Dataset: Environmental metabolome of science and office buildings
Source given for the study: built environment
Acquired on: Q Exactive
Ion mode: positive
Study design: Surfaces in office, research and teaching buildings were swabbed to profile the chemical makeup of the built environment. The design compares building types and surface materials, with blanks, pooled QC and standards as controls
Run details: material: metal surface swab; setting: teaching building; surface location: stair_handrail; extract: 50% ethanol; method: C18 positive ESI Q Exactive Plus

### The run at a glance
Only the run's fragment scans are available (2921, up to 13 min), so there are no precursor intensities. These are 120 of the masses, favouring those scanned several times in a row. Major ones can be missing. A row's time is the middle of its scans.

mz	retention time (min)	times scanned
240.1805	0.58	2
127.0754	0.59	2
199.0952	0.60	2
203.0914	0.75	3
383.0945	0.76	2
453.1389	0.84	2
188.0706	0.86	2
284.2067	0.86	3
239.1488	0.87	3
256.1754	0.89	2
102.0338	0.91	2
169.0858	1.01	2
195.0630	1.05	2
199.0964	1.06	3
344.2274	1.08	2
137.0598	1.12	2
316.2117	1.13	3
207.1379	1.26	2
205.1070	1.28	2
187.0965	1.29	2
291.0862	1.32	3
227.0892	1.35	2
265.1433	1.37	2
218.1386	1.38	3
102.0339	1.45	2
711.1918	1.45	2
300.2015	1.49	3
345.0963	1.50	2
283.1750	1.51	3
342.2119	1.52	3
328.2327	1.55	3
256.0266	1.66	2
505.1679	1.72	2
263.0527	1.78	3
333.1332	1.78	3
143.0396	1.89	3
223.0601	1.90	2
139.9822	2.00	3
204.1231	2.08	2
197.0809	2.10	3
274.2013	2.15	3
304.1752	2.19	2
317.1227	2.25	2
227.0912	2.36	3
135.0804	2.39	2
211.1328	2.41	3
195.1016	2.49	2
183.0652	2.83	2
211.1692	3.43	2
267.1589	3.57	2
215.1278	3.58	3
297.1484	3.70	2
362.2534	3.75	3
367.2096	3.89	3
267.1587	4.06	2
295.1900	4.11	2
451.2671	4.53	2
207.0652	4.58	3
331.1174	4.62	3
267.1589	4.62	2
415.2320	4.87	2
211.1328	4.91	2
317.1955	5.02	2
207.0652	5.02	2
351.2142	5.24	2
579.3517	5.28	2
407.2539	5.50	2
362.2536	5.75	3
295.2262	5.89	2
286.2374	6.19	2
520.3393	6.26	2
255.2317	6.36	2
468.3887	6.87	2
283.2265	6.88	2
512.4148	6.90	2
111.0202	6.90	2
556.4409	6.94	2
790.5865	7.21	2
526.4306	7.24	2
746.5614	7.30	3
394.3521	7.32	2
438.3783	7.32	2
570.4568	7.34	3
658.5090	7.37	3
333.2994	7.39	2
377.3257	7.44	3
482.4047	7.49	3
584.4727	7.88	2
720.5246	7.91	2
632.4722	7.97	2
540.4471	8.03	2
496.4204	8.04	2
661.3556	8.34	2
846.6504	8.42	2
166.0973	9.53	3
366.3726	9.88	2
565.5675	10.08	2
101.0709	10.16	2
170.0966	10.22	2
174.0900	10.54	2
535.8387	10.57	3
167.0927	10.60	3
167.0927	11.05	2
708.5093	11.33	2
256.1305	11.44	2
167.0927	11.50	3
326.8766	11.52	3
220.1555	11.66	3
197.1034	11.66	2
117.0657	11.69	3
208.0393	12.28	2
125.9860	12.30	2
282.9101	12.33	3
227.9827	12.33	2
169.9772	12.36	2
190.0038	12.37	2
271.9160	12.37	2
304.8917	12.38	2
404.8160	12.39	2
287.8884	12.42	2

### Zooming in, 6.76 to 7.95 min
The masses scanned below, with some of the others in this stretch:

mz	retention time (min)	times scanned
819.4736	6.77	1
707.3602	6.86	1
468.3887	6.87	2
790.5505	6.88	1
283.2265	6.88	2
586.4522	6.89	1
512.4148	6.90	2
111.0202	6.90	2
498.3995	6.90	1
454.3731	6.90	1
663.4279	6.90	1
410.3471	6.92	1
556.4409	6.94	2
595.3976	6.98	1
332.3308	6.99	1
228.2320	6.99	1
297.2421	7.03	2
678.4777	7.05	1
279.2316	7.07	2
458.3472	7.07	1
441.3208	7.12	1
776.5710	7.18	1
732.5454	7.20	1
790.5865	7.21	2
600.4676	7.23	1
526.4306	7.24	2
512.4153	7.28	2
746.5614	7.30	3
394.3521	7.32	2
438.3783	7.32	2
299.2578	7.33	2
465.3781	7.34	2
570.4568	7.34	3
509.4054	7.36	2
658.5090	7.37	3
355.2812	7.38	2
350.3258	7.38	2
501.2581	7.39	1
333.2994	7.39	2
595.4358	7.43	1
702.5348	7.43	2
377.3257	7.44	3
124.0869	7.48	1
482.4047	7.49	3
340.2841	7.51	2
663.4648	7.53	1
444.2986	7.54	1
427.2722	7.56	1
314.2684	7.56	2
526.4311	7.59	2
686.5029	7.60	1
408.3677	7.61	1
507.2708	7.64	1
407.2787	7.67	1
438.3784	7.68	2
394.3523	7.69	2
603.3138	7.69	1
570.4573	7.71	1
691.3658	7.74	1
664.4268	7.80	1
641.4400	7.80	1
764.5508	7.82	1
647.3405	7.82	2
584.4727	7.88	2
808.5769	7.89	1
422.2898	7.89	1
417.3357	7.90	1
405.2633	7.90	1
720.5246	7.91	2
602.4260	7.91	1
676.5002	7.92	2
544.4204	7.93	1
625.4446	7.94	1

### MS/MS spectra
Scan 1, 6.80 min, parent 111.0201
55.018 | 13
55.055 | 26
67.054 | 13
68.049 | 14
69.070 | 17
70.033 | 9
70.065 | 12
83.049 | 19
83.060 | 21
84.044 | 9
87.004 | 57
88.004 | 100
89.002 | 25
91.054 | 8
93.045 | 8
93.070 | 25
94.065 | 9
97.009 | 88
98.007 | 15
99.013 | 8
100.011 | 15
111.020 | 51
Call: By mass alone: 55.018 C3H3O+.

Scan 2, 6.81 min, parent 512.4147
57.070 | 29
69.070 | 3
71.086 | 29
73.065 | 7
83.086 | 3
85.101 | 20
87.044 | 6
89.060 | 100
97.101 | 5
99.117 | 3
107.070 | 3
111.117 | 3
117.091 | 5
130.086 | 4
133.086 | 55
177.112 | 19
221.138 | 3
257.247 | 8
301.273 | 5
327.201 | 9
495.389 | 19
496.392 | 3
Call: Mass differences fit NH3 to 495.389. Assigned ions: 133.086 C6H13O3+, 89.060 C4H9O2+, 71.086 C5H11+, 57.070 C4H9+. [M+NH4]+ of C26H54O8; a weak lead is Dodecylheptaglycol, CCCCCCCCCCCCOCCOCCOCCOCCOCCOCCOCCO or something close to it. (p = 0.53) Class: Organooxygen compounds.

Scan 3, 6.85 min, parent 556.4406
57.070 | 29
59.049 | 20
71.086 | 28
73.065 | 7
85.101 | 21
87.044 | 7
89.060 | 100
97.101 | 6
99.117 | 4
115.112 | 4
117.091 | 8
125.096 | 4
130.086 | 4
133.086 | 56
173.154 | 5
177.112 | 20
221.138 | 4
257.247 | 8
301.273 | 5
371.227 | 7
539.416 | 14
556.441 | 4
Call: Fragment formulas: 133.086 C6H13O3+, 89.060 C4H9O2+, 85.101 C6H13+, 71.086 C5H11+, 59.049 C3H7O+, 57.070 C4H9+. [M+NH4]+ of C28H58O9; probably Octaethylene glycol monododecyl ether, CCCCCCCCCCCCOCCOCCOCCOCCOCCOCCOCCOCCO or a near isomer. (p = 0.72) Class: Organooxygen compounds.

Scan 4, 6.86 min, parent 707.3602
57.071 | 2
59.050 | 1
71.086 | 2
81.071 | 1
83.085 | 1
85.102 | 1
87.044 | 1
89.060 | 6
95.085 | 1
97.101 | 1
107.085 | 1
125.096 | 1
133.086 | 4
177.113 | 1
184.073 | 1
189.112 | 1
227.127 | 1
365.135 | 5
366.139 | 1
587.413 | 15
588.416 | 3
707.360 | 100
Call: By mass alone: 133.086 C6H13O3+, 125.096 C8H13O+, 95.085 C7H11+, 89.060 C4H9O2+, 87.044 C4H7O2+. Commonly read as 133.086 (polyethylene glycol unit), 89.060 (polyethylene glycol unit), though other structures fit.

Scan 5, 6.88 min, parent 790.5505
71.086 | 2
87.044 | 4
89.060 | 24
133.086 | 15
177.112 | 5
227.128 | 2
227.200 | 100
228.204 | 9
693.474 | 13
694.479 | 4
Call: [M+NH4]+ of C38H76O15; probably CCCCCCCCCCCC(=O)OCCOCCOCCOCCOCCOCCOCCOCCOCCOCCOCCOCCOCCO or a near isomer. (p = 0.71) Class: Fatty Acyls.

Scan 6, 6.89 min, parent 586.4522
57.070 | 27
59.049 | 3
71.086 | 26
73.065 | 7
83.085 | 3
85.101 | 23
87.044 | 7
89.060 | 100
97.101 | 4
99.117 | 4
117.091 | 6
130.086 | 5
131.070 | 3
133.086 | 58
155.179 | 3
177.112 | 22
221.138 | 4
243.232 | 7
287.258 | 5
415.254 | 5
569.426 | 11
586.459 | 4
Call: Mass differences fit NH3 to 569.426. Peaks explained: 133.086 C6H13O3+, 89.060 C4H9O2+, 71.086 C5H11+, 57.070 C4H9+. [M+NH4]+ of C29H60O10; a weak lead is CCCCCCCCCCCOCCOCCOCCOCCOCCOCCOCCOCCOCCO or something close to it. (p = 0.62)

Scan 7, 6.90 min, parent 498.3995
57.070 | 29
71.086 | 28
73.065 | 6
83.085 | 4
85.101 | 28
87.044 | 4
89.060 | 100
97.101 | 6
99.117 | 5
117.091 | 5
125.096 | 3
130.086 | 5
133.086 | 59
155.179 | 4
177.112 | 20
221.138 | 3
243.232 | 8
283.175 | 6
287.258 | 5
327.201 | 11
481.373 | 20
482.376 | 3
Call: Mass differences fit NH3 to 481.373. Assigned ions: 133.086 C6H13O3+, 89.060 C4H9O2+. [M+NH4]+ of C25H52O8; a weak lead is CCCCCCCCCCCOCCOCCOCCOCCOCCOCCOCCO or something close to it. (p = 0.52)

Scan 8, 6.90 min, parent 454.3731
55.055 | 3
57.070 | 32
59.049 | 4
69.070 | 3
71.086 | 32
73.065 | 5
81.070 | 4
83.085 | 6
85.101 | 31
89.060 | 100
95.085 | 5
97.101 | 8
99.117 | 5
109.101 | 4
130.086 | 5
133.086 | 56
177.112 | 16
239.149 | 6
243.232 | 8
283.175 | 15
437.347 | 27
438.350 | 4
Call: Mass differences fit NH3 to 437.347. Fragments: 133.086 C6H13O3+, 89.060 C4H9O2+. [M+NH4]+ of C23H48O7; a weak lead is CCCCCCCCCCCOCCOCCOCCOCCOCCOCCO or something close to it. (p = 0.66) Class: Organooxygen compounds.

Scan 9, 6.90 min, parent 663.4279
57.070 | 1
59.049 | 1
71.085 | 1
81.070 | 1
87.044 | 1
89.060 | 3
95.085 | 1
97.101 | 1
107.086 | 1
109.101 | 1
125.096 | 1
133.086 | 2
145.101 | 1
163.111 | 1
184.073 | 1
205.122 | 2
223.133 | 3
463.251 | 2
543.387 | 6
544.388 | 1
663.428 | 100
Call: C32H64NaO12+; most likely C32H64O12 as [M+Na]+. No structure assigned. This ion alone may not settle the call. (p = 0.75)

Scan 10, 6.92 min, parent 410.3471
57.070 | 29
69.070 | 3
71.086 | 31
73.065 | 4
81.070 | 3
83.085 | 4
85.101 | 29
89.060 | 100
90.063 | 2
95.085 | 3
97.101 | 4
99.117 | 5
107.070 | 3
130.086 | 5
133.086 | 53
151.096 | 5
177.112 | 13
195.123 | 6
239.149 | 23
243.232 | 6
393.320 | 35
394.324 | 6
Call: Mass differences fit NH3 to 393.320. Peaks explained: 393.320 C21H45O6+, 85.101 C6H13+, 71.086 C5H11+. [M+NH4]+ of C21H44O6; a weak lead is 2-[2-[2-[2-(2-undecoxyethoxy)ethoxy]ethoxy]ethoxy]ethanol, CCCCCCCCCCCOCCOCCOCCOCCOCCO or something close to it. (p = 0.63) Class: Organooxygen compounds.

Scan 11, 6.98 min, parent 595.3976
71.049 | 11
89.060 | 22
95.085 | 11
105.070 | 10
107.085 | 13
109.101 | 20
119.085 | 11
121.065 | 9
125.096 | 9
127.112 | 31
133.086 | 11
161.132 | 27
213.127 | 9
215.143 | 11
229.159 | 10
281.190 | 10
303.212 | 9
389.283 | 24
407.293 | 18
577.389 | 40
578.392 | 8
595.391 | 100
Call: Mass differences fit H2O to 577.389. By mass alone: 161.132 C12H17+, 127.112 C8H15O+, 109.101 C8H13+, 107.085 C8H11+, 89.060 C4H9O2+. Commonly read as 89.060 (polyethylene glycol unit), though other structures fit.

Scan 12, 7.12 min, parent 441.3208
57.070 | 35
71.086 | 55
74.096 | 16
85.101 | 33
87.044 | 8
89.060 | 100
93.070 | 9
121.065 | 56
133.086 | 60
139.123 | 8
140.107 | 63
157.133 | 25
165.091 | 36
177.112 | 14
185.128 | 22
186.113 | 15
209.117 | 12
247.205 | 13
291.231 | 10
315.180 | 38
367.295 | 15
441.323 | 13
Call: Fragment formulas: 315.180 C16H27O6+, 121.065 C8H9O+, 71.086 C5H11+. [M+H]+ of C25H44O6; a weak lead is CCCCCCCCCc1ccc(OCCOCCOCCOCCOCCO)cc1 or something close to it. (p = 0.52).
Structure candidates for C25H44O6 [M+H]+, most likely first:
- 27% CCCCCCCCCc1ccc(OCCOCCOCCOCCOCCO)cc1
- 14% CCCCCCC(C)(C)c1ccc(OCCOCCOCCOCCOCCO)cc1
- 59% not listed

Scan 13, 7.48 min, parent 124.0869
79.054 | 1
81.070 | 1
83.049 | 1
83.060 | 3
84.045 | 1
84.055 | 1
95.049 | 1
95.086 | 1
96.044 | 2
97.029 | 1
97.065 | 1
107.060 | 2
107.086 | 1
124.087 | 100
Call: Mass differences fit NH3 to 107.060. Fragment formulas: 107.060 C6H7N2+, 84.055 C3H6N3+, 83.060 C4H7N2+. Composition C6H10N3+; not identified further.

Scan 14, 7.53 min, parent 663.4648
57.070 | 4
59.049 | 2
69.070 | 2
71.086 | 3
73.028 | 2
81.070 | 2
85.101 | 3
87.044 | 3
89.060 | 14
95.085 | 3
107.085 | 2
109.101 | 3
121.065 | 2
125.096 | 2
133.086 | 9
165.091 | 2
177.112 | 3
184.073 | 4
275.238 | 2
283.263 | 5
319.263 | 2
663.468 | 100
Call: C33H68NaO11+; most likely C33H68O11 as [M+Na]+. No structure assigned. This ion alone may not settle the call. (p = 0.73)

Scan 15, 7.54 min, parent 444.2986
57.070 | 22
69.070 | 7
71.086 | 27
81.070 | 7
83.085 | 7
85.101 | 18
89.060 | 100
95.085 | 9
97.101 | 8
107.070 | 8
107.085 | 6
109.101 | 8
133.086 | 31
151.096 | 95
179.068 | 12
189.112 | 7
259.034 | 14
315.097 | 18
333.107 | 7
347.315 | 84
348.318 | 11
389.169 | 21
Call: Peaks explained: 347.315 C20H43O4+, 151.096 C6H15O4+, 89.060 C4H9O2+. [M+NH4]+ of C20H42O7S; a weak lead is 2-[2-(2-tetradecoxyethoxy)ethoxy]ethyl hydrogen sulfate, CCCCCCCCCCCCCCOCCOCCOCCOS(=O)(=O)O or something close to it. (p = 0.60)

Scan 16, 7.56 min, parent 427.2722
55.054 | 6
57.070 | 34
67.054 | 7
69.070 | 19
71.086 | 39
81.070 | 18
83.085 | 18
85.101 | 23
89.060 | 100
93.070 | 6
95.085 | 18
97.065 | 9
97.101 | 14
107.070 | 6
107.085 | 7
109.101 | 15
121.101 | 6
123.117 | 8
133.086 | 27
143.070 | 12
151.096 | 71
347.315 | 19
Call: Elutes with scan 15, and the two masses fit one molecule, C20H42O7S, as [M+NH4]+ there and [M+H]+ here. That would make the ion C20H43O7S+.

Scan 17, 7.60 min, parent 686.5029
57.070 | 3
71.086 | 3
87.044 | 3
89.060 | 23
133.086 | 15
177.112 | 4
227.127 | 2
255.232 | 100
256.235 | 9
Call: [M+NH4]+ of C34H68O12; a weak lead is CCCCCCCCCCCCCC(=O)OCCOCCOCCOCCOCCOCCOCCOCCOCCOCCO or something close to it. (p = 0.62) Class: Fatty Acyls.

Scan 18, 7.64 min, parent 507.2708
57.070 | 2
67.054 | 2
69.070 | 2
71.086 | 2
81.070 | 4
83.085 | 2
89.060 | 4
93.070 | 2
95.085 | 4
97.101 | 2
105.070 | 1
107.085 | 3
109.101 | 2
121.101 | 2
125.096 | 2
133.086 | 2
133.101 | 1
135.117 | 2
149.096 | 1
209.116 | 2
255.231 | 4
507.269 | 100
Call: Likely CCCc1ccc(C2OC(C(O)CO)C3OC(c4ccc(CCC)cc4)OC(CCC)C3O2)cc1 (C29H40O6, [M+Na]+). This ion alone may not settle the call. (p = 0.75)

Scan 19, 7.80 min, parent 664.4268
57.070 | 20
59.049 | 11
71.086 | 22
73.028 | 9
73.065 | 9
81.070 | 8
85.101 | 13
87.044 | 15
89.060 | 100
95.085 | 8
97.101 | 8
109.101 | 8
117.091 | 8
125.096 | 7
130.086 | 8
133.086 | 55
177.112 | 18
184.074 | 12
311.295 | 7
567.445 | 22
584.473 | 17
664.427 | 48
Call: Peaks explained: 133.086 C6H13O3+, 89.060 C4H9O2+. C30H66NO12S+; most likely C30H62O12S as [M+NH4]+. No structure assigned. (p = 0.82).
Structure candidates for C30H62O12S [M+NH4]+, most likely first:
- 44% CCCCCCCCCCCCCCOCCOCCOCCOCCOCCOCCOCCOCCOS(=O)(=O)O
- 56% not listed

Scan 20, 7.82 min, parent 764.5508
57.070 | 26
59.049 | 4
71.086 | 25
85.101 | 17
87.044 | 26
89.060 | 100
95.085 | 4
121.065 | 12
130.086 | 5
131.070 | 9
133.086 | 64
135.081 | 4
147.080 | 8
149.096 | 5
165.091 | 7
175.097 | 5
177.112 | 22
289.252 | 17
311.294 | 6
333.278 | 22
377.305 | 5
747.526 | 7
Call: Assigned ions: 133.086 C6H13O3+, 89.060 C4H9O2+, 57.070 C4H9+. C40H78NO12+; most likely C40H74O12 as [M+NH4]+. No structure assigned. (p = 0.82).
Structure candidates for C40H74O12 [M+NH4]+, most likely first:
- 15% CCCCCCCCCCCCc1ccc(OCCOCCOCCOCCOCCOCCOCCOCCOCCOCCOCCO)cc1 (in silico)
- 85% not listed

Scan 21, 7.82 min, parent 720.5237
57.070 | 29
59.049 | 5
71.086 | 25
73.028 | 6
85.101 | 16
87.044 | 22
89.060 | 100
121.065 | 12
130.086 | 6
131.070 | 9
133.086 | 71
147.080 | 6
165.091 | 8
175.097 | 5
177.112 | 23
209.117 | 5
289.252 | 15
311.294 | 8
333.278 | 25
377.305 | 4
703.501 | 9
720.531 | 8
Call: Candidate ion formulas, none certain: C38H74NO11+ 0.54. Under C38H74NO11+: assigned product ions: 333.278 C22H37O2+, 57.070 C4H9+.

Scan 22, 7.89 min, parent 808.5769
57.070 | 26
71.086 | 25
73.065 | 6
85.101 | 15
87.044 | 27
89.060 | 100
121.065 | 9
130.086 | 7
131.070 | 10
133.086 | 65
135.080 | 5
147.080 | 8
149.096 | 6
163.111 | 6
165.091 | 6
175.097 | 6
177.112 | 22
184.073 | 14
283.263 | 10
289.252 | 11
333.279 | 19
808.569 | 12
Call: Fragment formulas: 133.086 C6H13O3+, 89.060 C4H9O2+, 87.044 C4H7O2+. C42H82NO13+; most likely C42H78O13 as [M+NH4]+. No structure assigned. (p = 0.79)

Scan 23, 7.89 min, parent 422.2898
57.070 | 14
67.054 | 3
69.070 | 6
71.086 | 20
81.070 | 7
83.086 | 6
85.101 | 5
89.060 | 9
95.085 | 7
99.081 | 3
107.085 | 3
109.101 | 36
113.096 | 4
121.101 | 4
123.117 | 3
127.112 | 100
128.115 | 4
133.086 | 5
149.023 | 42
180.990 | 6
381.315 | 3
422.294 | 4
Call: Composition C24H40NO5+; not identified further. (p = 0.94).
Structure candidates for C24H36O5 [M+NH4]+, most likely first:
- 11% CCCCC(CC)COC(=O)c1ccccc1C(=O)OCC(CC)CCC(C)=O (in silico)
- 89% not listed

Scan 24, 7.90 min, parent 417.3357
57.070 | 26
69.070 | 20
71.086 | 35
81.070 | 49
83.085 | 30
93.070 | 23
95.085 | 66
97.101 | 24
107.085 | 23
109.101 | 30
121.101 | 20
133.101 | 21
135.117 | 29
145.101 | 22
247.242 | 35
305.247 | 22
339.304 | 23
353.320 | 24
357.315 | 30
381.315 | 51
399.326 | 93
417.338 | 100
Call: Fragments: 399.326 C27H43O2+, 381.315 C27H41O+, 247.242 C18H31+, 95.085 C7H11+, 81.070 C6H9+, 71.086 C5H11+. Composition C27H45O3+; not identified further. (p = 1.00)

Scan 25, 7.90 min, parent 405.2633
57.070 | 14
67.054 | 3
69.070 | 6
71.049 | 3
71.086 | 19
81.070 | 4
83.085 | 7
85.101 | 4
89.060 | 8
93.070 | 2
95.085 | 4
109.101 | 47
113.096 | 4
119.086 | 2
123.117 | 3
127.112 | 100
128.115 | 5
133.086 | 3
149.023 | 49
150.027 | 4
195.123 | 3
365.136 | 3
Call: Assigned ions: 149.023 C8H5O3+, 127.112 C8H15O+. Composition C24H37O5+; not identified further. (p = 1.00) Class: Benzene and substituted derivatives.

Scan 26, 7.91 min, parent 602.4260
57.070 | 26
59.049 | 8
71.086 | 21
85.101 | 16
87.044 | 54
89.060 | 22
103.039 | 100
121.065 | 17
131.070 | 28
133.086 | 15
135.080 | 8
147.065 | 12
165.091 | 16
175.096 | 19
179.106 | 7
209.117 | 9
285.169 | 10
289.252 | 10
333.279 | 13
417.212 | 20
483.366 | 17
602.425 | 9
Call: Fragment formulas: 417.212 C20H33O9+, 131.070 C6H11O3+, 103.039 C4H7O3+, 87.044 C4H7O2+, 71.086 C5H11+, 57.070 C4H9+. C32H60NO9+; most likely C32H56O9 as [M+NH4]+. No structure assigned. (p = 0.94).
Structure candidates for C32H56O9 [M+NH4]+, most likely first:
- 14% CCCCCCCCCCCCc1ccc(OCCOCCOCCOCCOCCOCCOCC(=O)O)cc1 (in silico)
- 86% not listed

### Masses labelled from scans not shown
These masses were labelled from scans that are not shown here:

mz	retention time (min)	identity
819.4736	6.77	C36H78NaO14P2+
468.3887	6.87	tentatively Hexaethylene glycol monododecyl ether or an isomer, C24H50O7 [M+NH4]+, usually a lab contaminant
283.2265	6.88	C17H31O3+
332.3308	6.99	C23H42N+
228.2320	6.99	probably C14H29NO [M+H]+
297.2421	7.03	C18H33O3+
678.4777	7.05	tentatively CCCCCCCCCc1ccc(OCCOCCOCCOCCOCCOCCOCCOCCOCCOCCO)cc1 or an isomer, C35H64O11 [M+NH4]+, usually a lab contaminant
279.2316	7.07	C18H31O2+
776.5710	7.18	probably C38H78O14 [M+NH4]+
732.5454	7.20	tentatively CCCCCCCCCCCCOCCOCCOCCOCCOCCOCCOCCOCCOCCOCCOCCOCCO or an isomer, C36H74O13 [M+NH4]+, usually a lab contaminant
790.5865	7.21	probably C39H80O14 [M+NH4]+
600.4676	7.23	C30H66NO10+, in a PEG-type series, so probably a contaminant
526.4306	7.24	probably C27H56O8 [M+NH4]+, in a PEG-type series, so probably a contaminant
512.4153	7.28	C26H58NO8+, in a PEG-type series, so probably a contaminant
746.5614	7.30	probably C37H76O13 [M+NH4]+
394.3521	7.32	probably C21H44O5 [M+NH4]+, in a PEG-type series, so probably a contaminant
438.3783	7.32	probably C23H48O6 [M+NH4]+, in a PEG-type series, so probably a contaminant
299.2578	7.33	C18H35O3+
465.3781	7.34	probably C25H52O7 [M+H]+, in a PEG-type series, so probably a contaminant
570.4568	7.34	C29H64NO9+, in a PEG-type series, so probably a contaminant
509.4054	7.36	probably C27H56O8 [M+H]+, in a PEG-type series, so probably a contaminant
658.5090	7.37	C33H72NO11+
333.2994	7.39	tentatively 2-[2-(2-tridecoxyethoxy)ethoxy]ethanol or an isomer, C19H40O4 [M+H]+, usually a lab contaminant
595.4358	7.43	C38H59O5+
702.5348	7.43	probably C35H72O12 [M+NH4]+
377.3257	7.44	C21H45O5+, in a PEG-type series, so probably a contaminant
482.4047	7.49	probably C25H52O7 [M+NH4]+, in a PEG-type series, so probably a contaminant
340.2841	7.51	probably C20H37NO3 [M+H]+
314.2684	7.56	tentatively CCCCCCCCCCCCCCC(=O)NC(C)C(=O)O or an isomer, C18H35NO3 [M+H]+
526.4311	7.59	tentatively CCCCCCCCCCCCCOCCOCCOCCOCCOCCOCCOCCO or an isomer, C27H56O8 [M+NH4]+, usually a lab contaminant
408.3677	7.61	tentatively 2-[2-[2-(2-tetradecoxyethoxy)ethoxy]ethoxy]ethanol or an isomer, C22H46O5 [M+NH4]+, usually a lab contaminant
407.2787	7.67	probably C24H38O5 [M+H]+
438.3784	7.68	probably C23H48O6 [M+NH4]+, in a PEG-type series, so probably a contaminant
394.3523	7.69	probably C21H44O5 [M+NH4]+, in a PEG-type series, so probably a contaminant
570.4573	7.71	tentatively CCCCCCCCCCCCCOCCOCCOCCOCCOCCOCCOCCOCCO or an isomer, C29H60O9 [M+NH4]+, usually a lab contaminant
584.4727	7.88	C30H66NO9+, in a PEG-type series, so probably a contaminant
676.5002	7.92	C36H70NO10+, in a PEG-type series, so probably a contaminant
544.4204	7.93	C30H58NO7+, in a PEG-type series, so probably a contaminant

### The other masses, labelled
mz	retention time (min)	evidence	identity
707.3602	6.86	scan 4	unlabelled
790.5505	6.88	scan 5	likely CCCCCCCCCCCC(=O)OCCOCCOCCOCCOCCOCCOCCOCCOCCOCCOCCOCCOCCO or an isomer, C38H76O15 [M+NH4]+, usually a lab contaminant
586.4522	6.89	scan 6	tentatively CCCCCCCCCCCOCCOCCOCCOCCOCCOCCOCCOCCOCCO or an isomer, C29H60O10 [M+NH4]+, usually a lab contaminant
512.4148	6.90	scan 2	tentatively Dodecylheptaglycol or an isomer, C26H54O8 [M+NH4]+, usually a lab contaminant
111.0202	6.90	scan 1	unlabelled
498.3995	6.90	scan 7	tentatively CCCCCCCCCCCOCCOCCOCCOCCOCCOCCOCCO or an isomer, C25H52O8 [M+NH4]+, usually a lab contaminant
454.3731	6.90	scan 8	tentatively CCCCCCCCCCCOCCOCCOCCOCCOCCOCCO or an isomer, C23H48O7 [M+NH4]+, usually a lab contaminant
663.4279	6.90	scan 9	probably C32H64O12 [M+Na]+
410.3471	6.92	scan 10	tentatively 2-[2-[2-[2-(2-undecoxyethoxy)ethoxy]ethoxy]ethoxy]ethanol or an isomer, C21H44O6 [M+NH4]+, usually a lab contaminant
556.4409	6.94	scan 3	likely Octaethylene glycol monododecyl ether or an isomer, C28H58O9 [M+NH4]+, usually a lab contaminant
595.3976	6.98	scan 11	unlabelled
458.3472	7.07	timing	probably [M+NH4]+ of the molecule that gives 441.3208 (tentatively CCCCCCCCCc1ccc(OCCOCCOCCOCCOCCO)cc1 or an isomer), usually a lab contaminant
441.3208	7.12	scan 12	tentatively CCCCCCCCCc1ccc(OCCOCCOCCOCCOCCO)cc1 or an isomer, C25H44O6 [M+H]+, usually a lab contaminant
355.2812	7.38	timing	probably [M+Na]+ of the molecule that gives 333.2994 (tentatively 2-[2-(2-tridecoxyethoxy)ethoxy]ethanol or an isomer), usually a lab contaminant
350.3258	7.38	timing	probably [M+NH4]+ of the molecule that gives 333.2994 (tentatively 2-[2-(2-tridecoxyethoxy)ethoxy]ethanol or an isomer), usually a lab contaminant
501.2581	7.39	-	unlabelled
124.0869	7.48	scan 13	probably C6H10N3+
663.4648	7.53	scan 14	probably C33H68O11 [M+Na]+
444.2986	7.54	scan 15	tentatively 2-[2-(2-tetradecoxyethoxy)ethoxy]ethyl hydrogen sulfate or an isomer, C20H42O7S [M+NH4]+, usually a lab contaminant
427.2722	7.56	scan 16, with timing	probably [M+H]+ of the molecule that gives 444.2986 (C20H42O7S), usually a lab contaminant
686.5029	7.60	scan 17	tentatively CCCCCCCCCCCCCC(=O)OCCOCCOCCOCCOCCOCCOCCOCCOCCOCCO or an isomer, C34H68O12 [M+NH4]+, usually a lab contaminant
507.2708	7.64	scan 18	likely CCCc1ccc(C2OC(C(O)CO)C3OC(c4ccc(CCC)cc4)OC(CCC)C3O2)cc1, C29H40O6 [M+Na]+
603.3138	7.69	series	probably a PEG-type polymer or detergent, one of a series with steps of C2H4O
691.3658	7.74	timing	probably [M+2Na-H]+ of the molecule that gives 664.4268 (C30H62O12S)
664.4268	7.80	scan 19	probably C30H62O12S [M+NH4]+
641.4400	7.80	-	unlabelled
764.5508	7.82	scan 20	probably C40H74O12 [M+NH4]+, in a PEG-type series, so probably a contaminant
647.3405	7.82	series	probably a PEG-type polymer or detergent, one of a series with steps of C2H4O
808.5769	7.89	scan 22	probably C42H78O13 [M+NH4]+, in a PEG-type series, so probably a contaminant
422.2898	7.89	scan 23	C24H40NO5+
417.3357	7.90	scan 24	C27H45O3+
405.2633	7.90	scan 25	C24H37O5+
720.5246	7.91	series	probably a PEG-type polymer or detergent, one of a series with steps of C2H4O
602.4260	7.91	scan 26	probably C32H56O9 [M+NH4]+
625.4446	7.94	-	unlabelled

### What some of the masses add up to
- At 7.12 min, 2 masses probably come from one molecule, tentatively CCCCCCCCCc1ccc(OCCOCCOCCOCCOCCO)cc1 or an isomer (C25H44O6), usually a lab contaminant: 441.3208 [M+H]+ and 458.3472 [M+NH4]+.
- At 7.39 min, 3 masses probably come from one molecule, tentatively 2-[2-(2-tridecoxyethoxy)ethoxy]ethanol or an isomer (C19H40O4), usually a lab contaminant: 333.2994 [M+H]+, 355.2812 [M+Na]+ and 350.3258 [M+NH4]+.
- At 7.54 min, 2 masses probably come from one molecule, tentatively 2-[2-(2-tetradecoxyethoxy)ethoxy]ethyl hydrogen sulfate or an isomer (C20H42O7S), usually a lab contaminant: 444.2986 [M+NH4]+ and 427.2722 [M+H]+.
- At 7.80 min, 2 masses probably come from one molecule, C30H62O12S: 664.4268 [M+NH4]+ and 691.3658 [M+2Na-H]+.